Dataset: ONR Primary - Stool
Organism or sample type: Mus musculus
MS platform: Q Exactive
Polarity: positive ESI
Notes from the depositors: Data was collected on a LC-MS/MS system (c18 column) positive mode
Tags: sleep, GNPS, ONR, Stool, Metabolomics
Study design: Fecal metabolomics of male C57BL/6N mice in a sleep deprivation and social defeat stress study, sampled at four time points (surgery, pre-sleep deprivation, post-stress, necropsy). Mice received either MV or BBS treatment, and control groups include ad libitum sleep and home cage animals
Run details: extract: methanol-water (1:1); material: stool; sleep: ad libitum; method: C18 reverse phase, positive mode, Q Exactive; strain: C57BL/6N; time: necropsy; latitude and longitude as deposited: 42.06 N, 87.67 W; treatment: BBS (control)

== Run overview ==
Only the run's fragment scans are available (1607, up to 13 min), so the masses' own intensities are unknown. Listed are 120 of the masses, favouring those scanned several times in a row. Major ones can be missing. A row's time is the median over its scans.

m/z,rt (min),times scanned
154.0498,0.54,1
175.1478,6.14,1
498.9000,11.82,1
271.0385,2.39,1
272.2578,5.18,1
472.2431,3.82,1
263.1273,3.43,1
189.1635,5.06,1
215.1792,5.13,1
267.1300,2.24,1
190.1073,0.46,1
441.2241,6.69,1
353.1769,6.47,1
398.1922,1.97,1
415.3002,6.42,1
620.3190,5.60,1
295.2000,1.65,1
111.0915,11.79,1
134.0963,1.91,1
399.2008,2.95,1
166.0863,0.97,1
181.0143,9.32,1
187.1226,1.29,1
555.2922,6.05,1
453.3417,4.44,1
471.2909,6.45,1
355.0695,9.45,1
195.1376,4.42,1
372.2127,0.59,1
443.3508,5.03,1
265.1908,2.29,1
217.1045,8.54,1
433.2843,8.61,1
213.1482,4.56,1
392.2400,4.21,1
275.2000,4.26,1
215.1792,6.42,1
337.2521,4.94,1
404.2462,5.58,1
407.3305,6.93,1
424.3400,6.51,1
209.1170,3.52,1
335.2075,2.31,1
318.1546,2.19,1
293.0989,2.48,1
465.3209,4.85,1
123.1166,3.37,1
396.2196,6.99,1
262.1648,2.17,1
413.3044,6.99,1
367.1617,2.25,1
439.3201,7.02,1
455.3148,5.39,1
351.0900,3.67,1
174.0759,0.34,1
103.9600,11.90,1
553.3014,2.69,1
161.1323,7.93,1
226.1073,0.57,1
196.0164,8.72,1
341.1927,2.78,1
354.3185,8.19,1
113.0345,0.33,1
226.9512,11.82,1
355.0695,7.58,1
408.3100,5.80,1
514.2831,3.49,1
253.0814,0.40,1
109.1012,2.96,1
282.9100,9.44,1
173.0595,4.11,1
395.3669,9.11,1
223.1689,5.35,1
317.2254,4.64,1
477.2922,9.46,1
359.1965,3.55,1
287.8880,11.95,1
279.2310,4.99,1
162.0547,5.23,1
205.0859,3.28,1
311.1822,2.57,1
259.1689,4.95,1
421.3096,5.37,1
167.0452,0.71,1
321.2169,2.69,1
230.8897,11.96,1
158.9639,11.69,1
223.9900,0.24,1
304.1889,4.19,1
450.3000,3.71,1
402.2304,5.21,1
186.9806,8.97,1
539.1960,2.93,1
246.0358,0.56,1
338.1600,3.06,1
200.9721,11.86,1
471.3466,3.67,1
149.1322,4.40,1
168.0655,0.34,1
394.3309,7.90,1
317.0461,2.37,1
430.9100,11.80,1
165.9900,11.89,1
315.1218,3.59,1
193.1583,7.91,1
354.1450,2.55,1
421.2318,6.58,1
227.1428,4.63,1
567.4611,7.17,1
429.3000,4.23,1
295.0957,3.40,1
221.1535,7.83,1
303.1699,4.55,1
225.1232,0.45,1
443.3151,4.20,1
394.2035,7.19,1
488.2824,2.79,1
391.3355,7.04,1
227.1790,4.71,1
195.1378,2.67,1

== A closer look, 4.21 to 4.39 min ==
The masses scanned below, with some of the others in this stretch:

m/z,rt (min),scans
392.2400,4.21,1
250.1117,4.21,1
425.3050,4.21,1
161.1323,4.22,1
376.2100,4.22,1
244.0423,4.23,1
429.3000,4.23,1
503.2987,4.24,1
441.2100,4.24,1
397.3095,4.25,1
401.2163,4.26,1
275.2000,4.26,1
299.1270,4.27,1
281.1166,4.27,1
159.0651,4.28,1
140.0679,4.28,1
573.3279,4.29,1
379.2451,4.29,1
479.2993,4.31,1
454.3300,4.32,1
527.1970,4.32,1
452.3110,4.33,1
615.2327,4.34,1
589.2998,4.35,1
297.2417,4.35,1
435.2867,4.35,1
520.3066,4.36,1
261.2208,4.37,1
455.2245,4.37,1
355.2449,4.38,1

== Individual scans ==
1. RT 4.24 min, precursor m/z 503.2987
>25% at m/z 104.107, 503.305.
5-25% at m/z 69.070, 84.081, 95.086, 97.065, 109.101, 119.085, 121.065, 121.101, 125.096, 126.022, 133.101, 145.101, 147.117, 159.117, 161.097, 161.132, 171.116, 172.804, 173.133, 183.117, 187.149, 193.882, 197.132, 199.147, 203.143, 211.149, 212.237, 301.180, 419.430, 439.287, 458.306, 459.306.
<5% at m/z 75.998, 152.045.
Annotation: Low-mass fragments fit 173.133 C13H17+, 171.116 C13H15+, 161.132 C12H17+, 159.117 C12H15+, 147.117 C11H15+, 145.101 C11H13+, 133.101 C10H13+, 125.096 C8H13O+, 121.101 C9H13+, 121.065 C8H9O+, 119.085 C9H11+, 109.101 C8H13+, 104.107 C5H14NO+, 97.065 C6H9O+, 95.086 C7H11+, 84.081 C5H10N+, 69.070 C5H9+.

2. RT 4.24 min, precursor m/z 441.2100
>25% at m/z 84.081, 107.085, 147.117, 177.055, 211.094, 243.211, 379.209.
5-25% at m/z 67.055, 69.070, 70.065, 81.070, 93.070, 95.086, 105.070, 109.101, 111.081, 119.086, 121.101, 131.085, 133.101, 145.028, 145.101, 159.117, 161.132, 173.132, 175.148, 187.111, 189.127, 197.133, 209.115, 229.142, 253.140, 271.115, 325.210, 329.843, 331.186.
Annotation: Low-mass fragments fit 173.132 C13H17+, 161.132 C12H17+, 159.117 C12H15+, 147.117 C11H15+, 145.101 C11H13+, 133.101 C10H13+, 131.085 C10H11+, 121.101 C9H13+, 119.086 C9H11+, 111.081 C7H11O+, 109.101 C8H13+, 107.085 C8H11+, 105.070 C8H9+, 95.086 C7H11+, 93.070 C7H9+, 84.081 C5H10N+, 81.070 C6H9+, 70.065 C4H8N+, 69.070 C5H9+.

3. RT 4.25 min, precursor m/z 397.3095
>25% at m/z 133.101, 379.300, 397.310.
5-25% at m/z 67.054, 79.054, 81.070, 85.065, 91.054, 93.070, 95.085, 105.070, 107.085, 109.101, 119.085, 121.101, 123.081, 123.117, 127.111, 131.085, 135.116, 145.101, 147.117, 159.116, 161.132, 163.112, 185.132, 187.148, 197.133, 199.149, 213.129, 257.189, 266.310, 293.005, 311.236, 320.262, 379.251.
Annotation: The ion is C27H41O2+. Estimated probability 0.99.
Peak assignments:
67.054 C5H7+
79.054 C6H7+
81.070 C6H9+
85.065 C5H9O+
91.054 C7H7+
93.070 C7H9+
95.085 C7H11+
105.070 C8H9+
107.085 C8H11+
109.101 C8H13+
119.085 C9H11+
121.101 C9H13+
123.081 C8H11O+
123.117 C9H15+
127.111 C8H15O+
131.085 C10H11+
133.101 C10H13+
135.116 C10H15+
145.101 C11H13+
147.117 C11H15+
159.116 C12H15+
161.132 C12H17+
163.112 C11H15O+
185.132 C14H17+
187.148 C14H19+
197.133 C15H17+
199.149 C15H19+
257.189 C18H25O+
311.236 C22H31O+
379.300 C27H39O+
397.310 C27H41O2+ (precursor)

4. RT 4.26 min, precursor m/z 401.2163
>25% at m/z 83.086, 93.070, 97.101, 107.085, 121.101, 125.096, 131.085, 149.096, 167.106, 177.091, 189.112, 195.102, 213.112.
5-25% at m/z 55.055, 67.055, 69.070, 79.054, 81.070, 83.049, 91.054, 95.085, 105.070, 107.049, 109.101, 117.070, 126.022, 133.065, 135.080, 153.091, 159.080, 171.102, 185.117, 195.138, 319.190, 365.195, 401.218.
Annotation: Likely formula C20H32O8 ([M+H]+, ion C20H33O8+). Estimated probability 0.92.
Peak assignments:
55.055 C4H7+
67.055 C5H7+
69.070 C5H9+
79.054 C6H7+
81.070 C6H9+
83.049 C5H7O+
83.086 C6H11+
91.054 C7H7+
93.070 C7H9+
95.085 C7H11+
97.101 C7H13+
105.070 C8H9+
107.049 C7H7O+
107.085 C8H11+
109.101 C8H13+
117.070 C9H9+
121.101 C9H13+
125.096 C8H13O+
131.085 C10H11+
133.065 C9H9O+
135.080 C9H11O+
149.096 C10H13O+
153.091 C9H13O2+
159.080 C11H11O+
167.106 C10H15O2+
171.102 C9H15O3+
177.091 C11H13O2+
185.117 C10H17O3+
189.112 C9H17O4+
195.102 C11H15O3+
195.138 C12H19O2+
213.112 C11H17O4+
319.190 C19H27O4+
365.195 C20H29O6+
401.218 C20H33O8+ (precursor)

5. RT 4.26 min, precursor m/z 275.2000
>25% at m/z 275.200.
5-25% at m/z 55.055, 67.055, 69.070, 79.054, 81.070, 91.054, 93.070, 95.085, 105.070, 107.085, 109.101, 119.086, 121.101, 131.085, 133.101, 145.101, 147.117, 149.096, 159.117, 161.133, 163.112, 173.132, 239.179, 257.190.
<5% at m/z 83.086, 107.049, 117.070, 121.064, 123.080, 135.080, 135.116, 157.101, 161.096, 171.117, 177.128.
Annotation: The ion is C18H27O2+. Estimated probability 1.00.
Peak assignments:
55.055 C4H7+
67.055 C5H7+
69.070 C5H9+
79.054 C6H7+
81.070 C6H9+
83.086 C6H11+
91.054 C7H7+
93.070 C7H9+
95.085 C7H11+
105.070 C8H9+
107.049 C7H7O+
107.085 C8H11+
109.101 C8H13+
117.070 C9H9+
119.086 C9H11+
121.064 C8H9O+
121.101 C9H13+
123.080 C8H11O+
131.085 C10H11+
133.101 C10H13+
135.080 C9H11O+
135.116 C10H15+
145.101 C11H13+
147.117 C11H15+
149.096 C10H13O+
157.101 C12H13+
159.117 C12H15+
161.096 C11H13O+
161.133 C12H17+
163.112 C11H15O+
171.117 C13H15+
173.132 C13H17+
177.128 C12H17O+
239.179 C18H23+
257.190 C18H25O+
275.200 C18H27O2+ (precursor)

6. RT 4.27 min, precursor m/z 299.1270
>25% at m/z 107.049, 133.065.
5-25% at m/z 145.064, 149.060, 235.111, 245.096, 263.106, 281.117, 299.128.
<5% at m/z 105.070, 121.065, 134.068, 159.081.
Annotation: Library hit: Enterolactone; C18H18O4; [M+H]+; O=C1OCC(Cc2cccc(O)c2)C1Cc1cccc(O)c1.
Peak assignments:
105.070 C8H9+
107.049 C7H7O+
121.065 C8H9O+
133.065 C9H9O+
145.064 C10H9O+
149.060 C9H9O2+
159.081 C11H11O+
235.111 C17H15O+
245.096 C18H13O+
263.106 C18H15O2+
281.117 C18H17O3+
299.128 C18H19O4+ (precursor)

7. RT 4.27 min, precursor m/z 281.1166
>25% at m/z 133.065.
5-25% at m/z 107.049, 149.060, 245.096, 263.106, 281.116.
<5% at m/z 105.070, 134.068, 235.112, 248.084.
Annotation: Appears at about the same time as scan 6, and together they fit one molecule, C18H18O4, as [M+H]+ there and [M+H-H2O]+ here. So this ion is probably C18H17O3+.
Peak assignments:
107.049 C7H7O+
133.065 C9H9O+
149.060 C9H9O2+
245.096 C18H13O+
263.106 C18H15O2+
281.116 C18H17O3+ (precursor)

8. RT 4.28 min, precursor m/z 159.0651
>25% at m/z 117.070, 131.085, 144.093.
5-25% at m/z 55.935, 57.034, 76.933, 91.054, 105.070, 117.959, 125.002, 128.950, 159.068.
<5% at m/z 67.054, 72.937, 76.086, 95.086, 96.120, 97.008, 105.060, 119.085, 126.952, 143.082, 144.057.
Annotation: Tentative composition C7H11O4+. This scan alone may not settle the call.

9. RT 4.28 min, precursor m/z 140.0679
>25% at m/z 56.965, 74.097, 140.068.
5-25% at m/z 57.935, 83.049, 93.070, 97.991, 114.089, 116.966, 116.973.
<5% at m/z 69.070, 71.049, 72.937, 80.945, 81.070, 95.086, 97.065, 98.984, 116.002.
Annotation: Tentative composition C5H11NNaO2+. This spectrum alone may not be enough to confirm it. Some main peaks are unassigned, so the spectrum may be mixed.

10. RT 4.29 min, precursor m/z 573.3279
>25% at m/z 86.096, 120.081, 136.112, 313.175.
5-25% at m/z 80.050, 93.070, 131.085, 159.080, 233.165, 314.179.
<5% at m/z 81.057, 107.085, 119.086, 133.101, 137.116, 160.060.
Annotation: Likely formula C30H44N4O7 ([M+H]+, ion C30H45N4O7+). Estimated probability 0.89.
Peak assignments:
80.050 C5H6N+
86.096 C5H12N+
93.070 C7H9+
107.085 C8H11+
120.081 C8H10N+
131.085 C10H11+
136.112 C9H14N+
159.080 C11H11O+
160.060 C6H10NO4+
233.165 C14H21N2O+
313.175 C15H25N2O5+

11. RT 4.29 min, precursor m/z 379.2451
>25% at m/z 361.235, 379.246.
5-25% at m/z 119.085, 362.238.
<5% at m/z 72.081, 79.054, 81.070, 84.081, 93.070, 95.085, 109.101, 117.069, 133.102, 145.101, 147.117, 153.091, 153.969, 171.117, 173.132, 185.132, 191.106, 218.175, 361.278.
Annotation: Likely formula C20H36O5 ([M+Na]+, ion C20H36NaO5+). Estimated probability 0.90.
Peak assignments:
95.085 C7H11+
109.101 C8H13+
119.085 C9H11+
145.101 C11H13+
361.235 C20H34NaO4+
379.246 C20H36NaO5+ (precursor)

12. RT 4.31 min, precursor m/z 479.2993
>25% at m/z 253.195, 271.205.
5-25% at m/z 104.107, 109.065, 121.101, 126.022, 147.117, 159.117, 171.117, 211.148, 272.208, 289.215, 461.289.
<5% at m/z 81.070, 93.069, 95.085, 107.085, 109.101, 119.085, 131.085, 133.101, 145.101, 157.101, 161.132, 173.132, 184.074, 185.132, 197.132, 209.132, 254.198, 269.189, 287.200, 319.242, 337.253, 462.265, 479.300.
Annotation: Likely formula C27H42O7 ([M+H]+, ion C27H43O7+). Estimated probability 0.94. Class: Steroids and steroid derivatives.
Peak assignments:
109.065 C7H9O+
121.101 C9H13+
147.117 C11H15+
159.117 C12H15+
171.117 C13H15+
185.132 C14H17+
211.148 C16H19+
253.195 C19H25+
271.205 C19H27O+
289.215 C19H29O2+
337.253 C24H33O+
461.289 C27H41O6+
479.300 C27H43O7+ (precursor)

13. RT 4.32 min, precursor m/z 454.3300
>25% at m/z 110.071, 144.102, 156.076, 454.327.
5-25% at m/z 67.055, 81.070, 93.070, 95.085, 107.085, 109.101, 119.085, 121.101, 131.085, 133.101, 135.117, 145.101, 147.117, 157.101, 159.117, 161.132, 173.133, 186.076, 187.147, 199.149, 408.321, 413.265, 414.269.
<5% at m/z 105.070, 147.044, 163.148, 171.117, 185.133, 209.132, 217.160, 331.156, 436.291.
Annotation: Low-mass fragments fit 173.133 C13H17+, 171.117 C13H15+, 163.148 C12H19+, 161.132 C12H17+, 159.117 C12H15+, 157.101 C12H13+, 156.076 C6H10N3O2+, 147.117 C11H15+, 145.101 C11H13+, 144.102 C7H14NO2+, 135.117 C10H15+, 133.101 C10H13+, 131.085 C10H11+, 121.101 C9H13+, 119.085 C9H11+, 110.071 C5H8N3+, 109.101 C8H13+, 107.085 C8H11+, 105.070 C8H9+, 95.085 C7H11+, 93.070 C7H9+, 81.070 C6H9+, 67.055 C5H7+.

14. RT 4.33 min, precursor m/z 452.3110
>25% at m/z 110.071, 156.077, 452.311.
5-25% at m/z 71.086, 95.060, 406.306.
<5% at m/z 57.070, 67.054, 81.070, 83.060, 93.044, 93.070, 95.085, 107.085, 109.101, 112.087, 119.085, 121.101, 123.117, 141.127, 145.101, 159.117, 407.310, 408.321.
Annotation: Likely formula C24H41N3O5 ([M+H]+, ion C24H42N3O5+). Estimated probability 0.92. Class: Carboxylic acids and derivatives.
Chance of each structure for C24H41N3O5 [M+H]+:
O=C(O)CCCCCCCCCCCCCCCCC(=O)NC(Cc1cnc[nH]1)C(=O)O (in silico) 0.12
O=C(CCCCCCCC1OC1CCCCCCCCO)NC(Cc1cnc[nH]1)C(=O)O (in silico) 0.04
something else 0.84
Peak assignments:
57.070 C4H9+
67.054 C5H7+
71.086 C5H11+
81.070 C6H9+
83.060 C4H7N2+
95.060 C5H7N2+
110.071 C5H8N3+
112.087 C5H10N3+
121.101 C9H13+
141.127 C9H17O+
145.101 C11H13+
156.077 C6H10N3O2+
406.306 C23H40N3O3+
452.311 C24H42N3O5+ (precursor)

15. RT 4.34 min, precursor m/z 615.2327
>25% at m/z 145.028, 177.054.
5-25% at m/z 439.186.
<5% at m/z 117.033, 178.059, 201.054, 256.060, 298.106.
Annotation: Tentative composition C34H35N2O9+. Estimated probability 0.78.
Peak assignments:
145.028 C9H5O2+
177.054 C10H9O3+
439.186 C24H27N2O6+

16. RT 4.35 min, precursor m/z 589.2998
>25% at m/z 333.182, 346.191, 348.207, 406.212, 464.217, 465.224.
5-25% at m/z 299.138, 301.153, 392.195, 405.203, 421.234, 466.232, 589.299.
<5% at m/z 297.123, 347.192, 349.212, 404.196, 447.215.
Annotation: Likely formula C33H40N4O6 ([M+H]+, ion C33H41N4O6+). Estimated probability 0.84. Class: Tetrapyrroles and derivatives.
Chance of each structure for C33H40N4O6 [M+H]+:
CC=C1C(=CC2=NC(=Cc3[nH]c(CC4NC(=O)C(CC)=C4C)c(C)c3CCC(=O)O)C(CCC(=O)O)=C2C)NC(=O)C1C (in silico) 0.10
something else 0.90
Peak assignments:
299.138 C17H19N2O3+
301.153 C17H21N2O3+
333.182 C21H23N3O+•
346.191 C22H24N3O+
348.207 C22H26N3O+
392.195 C23H26N3O3+
405.203 C21H29N2O6+
406.212 C24H28N3O3+
421.234 C22H33N2O6+
464.217 C26H30N3O5+
465.224 C26H31N3O5+•
466.232 C26H32N3O5+
589.299 C33H41N4O6+ (precursor)

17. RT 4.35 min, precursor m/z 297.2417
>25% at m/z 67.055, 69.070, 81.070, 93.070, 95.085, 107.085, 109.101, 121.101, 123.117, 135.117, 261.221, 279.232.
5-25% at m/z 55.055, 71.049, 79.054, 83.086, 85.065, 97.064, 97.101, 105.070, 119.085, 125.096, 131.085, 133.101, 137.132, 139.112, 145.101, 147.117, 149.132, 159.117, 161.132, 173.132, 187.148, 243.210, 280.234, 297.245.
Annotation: The ion is C18H33O3+. Estimated probability 1.00.
Peak assignments:
55.055 C4H7+
67.055 C5H7+
69.070 C5H9+
71.049 C4H7O+
79.054 C6H7+
81.070 C6H9+
83.086 C6H11+
85.065 C5H9O+
93.070 C7H9+
95.085 C7H11+
97.064 C6H9O+
97.101 C7H13+
105.070 C8H9+
107.085 C8H11+
109.101 C8H13+
119.085 C9H11+
121.101 C9H13+
123.117 C9H15+
125.096 C8H13O+
131.085 C10H11+
133.101 C10H13+
135.117 C10H15+
137.132 C10H17+
139.112 C9H15O+
145.101 C11H13+
147.117 C11H15+
149.132 C11H17+
159.117 C12H15+
161.132 C12H17+
243.210 C18H27+
261.221 C18H29O+
279.232 C18H31O2+
297.245 C18H33O3+ (precursor)

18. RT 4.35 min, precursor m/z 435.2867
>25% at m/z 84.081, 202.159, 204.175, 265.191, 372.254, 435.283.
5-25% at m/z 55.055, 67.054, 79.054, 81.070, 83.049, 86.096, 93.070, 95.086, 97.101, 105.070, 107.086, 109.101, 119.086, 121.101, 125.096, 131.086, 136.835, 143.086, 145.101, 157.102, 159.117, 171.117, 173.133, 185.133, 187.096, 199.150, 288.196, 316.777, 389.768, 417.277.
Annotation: Neutral losses: H2O to 417.277. Low-mass fragments fit 173.133 C13H17+, 171.117 C13H15+, 159.117 C12H15+, 145.101 C11H13+, 143.086 C11H11+, 131.086 C10H11+, 125.096 C8H13O+, 121.101 C9H13+, 119.086 C9H11+, 109.101 C8H13+, 107.086 C8H11+, 105.070 C8H9+, 97.101 C7H13+, 95.086 C7H11+, 93.070 C7H9+, 86.096 C5H12N+, 84.081 C5H10N+, 83.049 C5H7O+, 81.070 C6H9+, 79.054 C6H7+, 67.054 C5H7+, 55.055 C4H7+.

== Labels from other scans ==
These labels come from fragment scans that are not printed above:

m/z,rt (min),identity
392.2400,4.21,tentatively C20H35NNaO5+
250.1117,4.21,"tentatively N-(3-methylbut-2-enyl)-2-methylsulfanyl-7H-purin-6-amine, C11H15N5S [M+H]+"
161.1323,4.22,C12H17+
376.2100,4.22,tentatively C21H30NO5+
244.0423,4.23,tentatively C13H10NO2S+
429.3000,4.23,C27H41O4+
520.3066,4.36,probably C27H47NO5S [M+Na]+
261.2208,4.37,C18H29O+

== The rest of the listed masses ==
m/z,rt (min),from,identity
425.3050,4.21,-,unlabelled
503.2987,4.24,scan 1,unlabelled
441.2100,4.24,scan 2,unlabelled
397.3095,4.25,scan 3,C27H41O2+
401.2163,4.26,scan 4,probably C20H32O8 [M+H]+
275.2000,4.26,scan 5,C18H27O2+
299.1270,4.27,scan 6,"putatively Enterolactone, C18H18O4 [M+H]+"
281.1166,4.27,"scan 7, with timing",probably [M+H-H2O]+ of the molecule that gives 299.1270 (putatively Enterolactone)
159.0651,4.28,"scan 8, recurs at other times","tentatively C7H11O4+ (perhaps background, or a peak's tail)"
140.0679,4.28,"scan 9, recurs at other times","tentatively C5H11NNaO2+ (the spectrum may be mixed) (perhaps background, or a peak's tail)"
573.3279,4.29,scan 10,probably C30H44N4O7 [M+H]+
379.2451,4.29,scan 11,probably C20H36O5 [M+Na]+
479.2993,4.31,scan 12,probably C27H42O7 [M+H]+
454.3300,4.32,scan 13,unlabelled
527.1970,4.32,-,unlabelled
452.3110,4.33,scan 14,probably C24H41N3O5 [M+H]+
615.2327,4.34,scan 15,tentatively C34H35N2O9+
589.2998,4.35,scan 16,probably C33H40N4O6 [M+H]+
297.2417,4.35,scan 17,C18H33O3+
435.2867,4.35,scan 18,unlabelled
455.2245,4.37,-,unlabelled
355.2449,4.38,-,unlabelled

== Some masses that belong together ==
- At 4.27 min, 2 masses probably come from one molecule, putatively Enterolactone (C18H18O4): 299.1270 [M+H]+ and 281.1166 [M+H-H2O]+.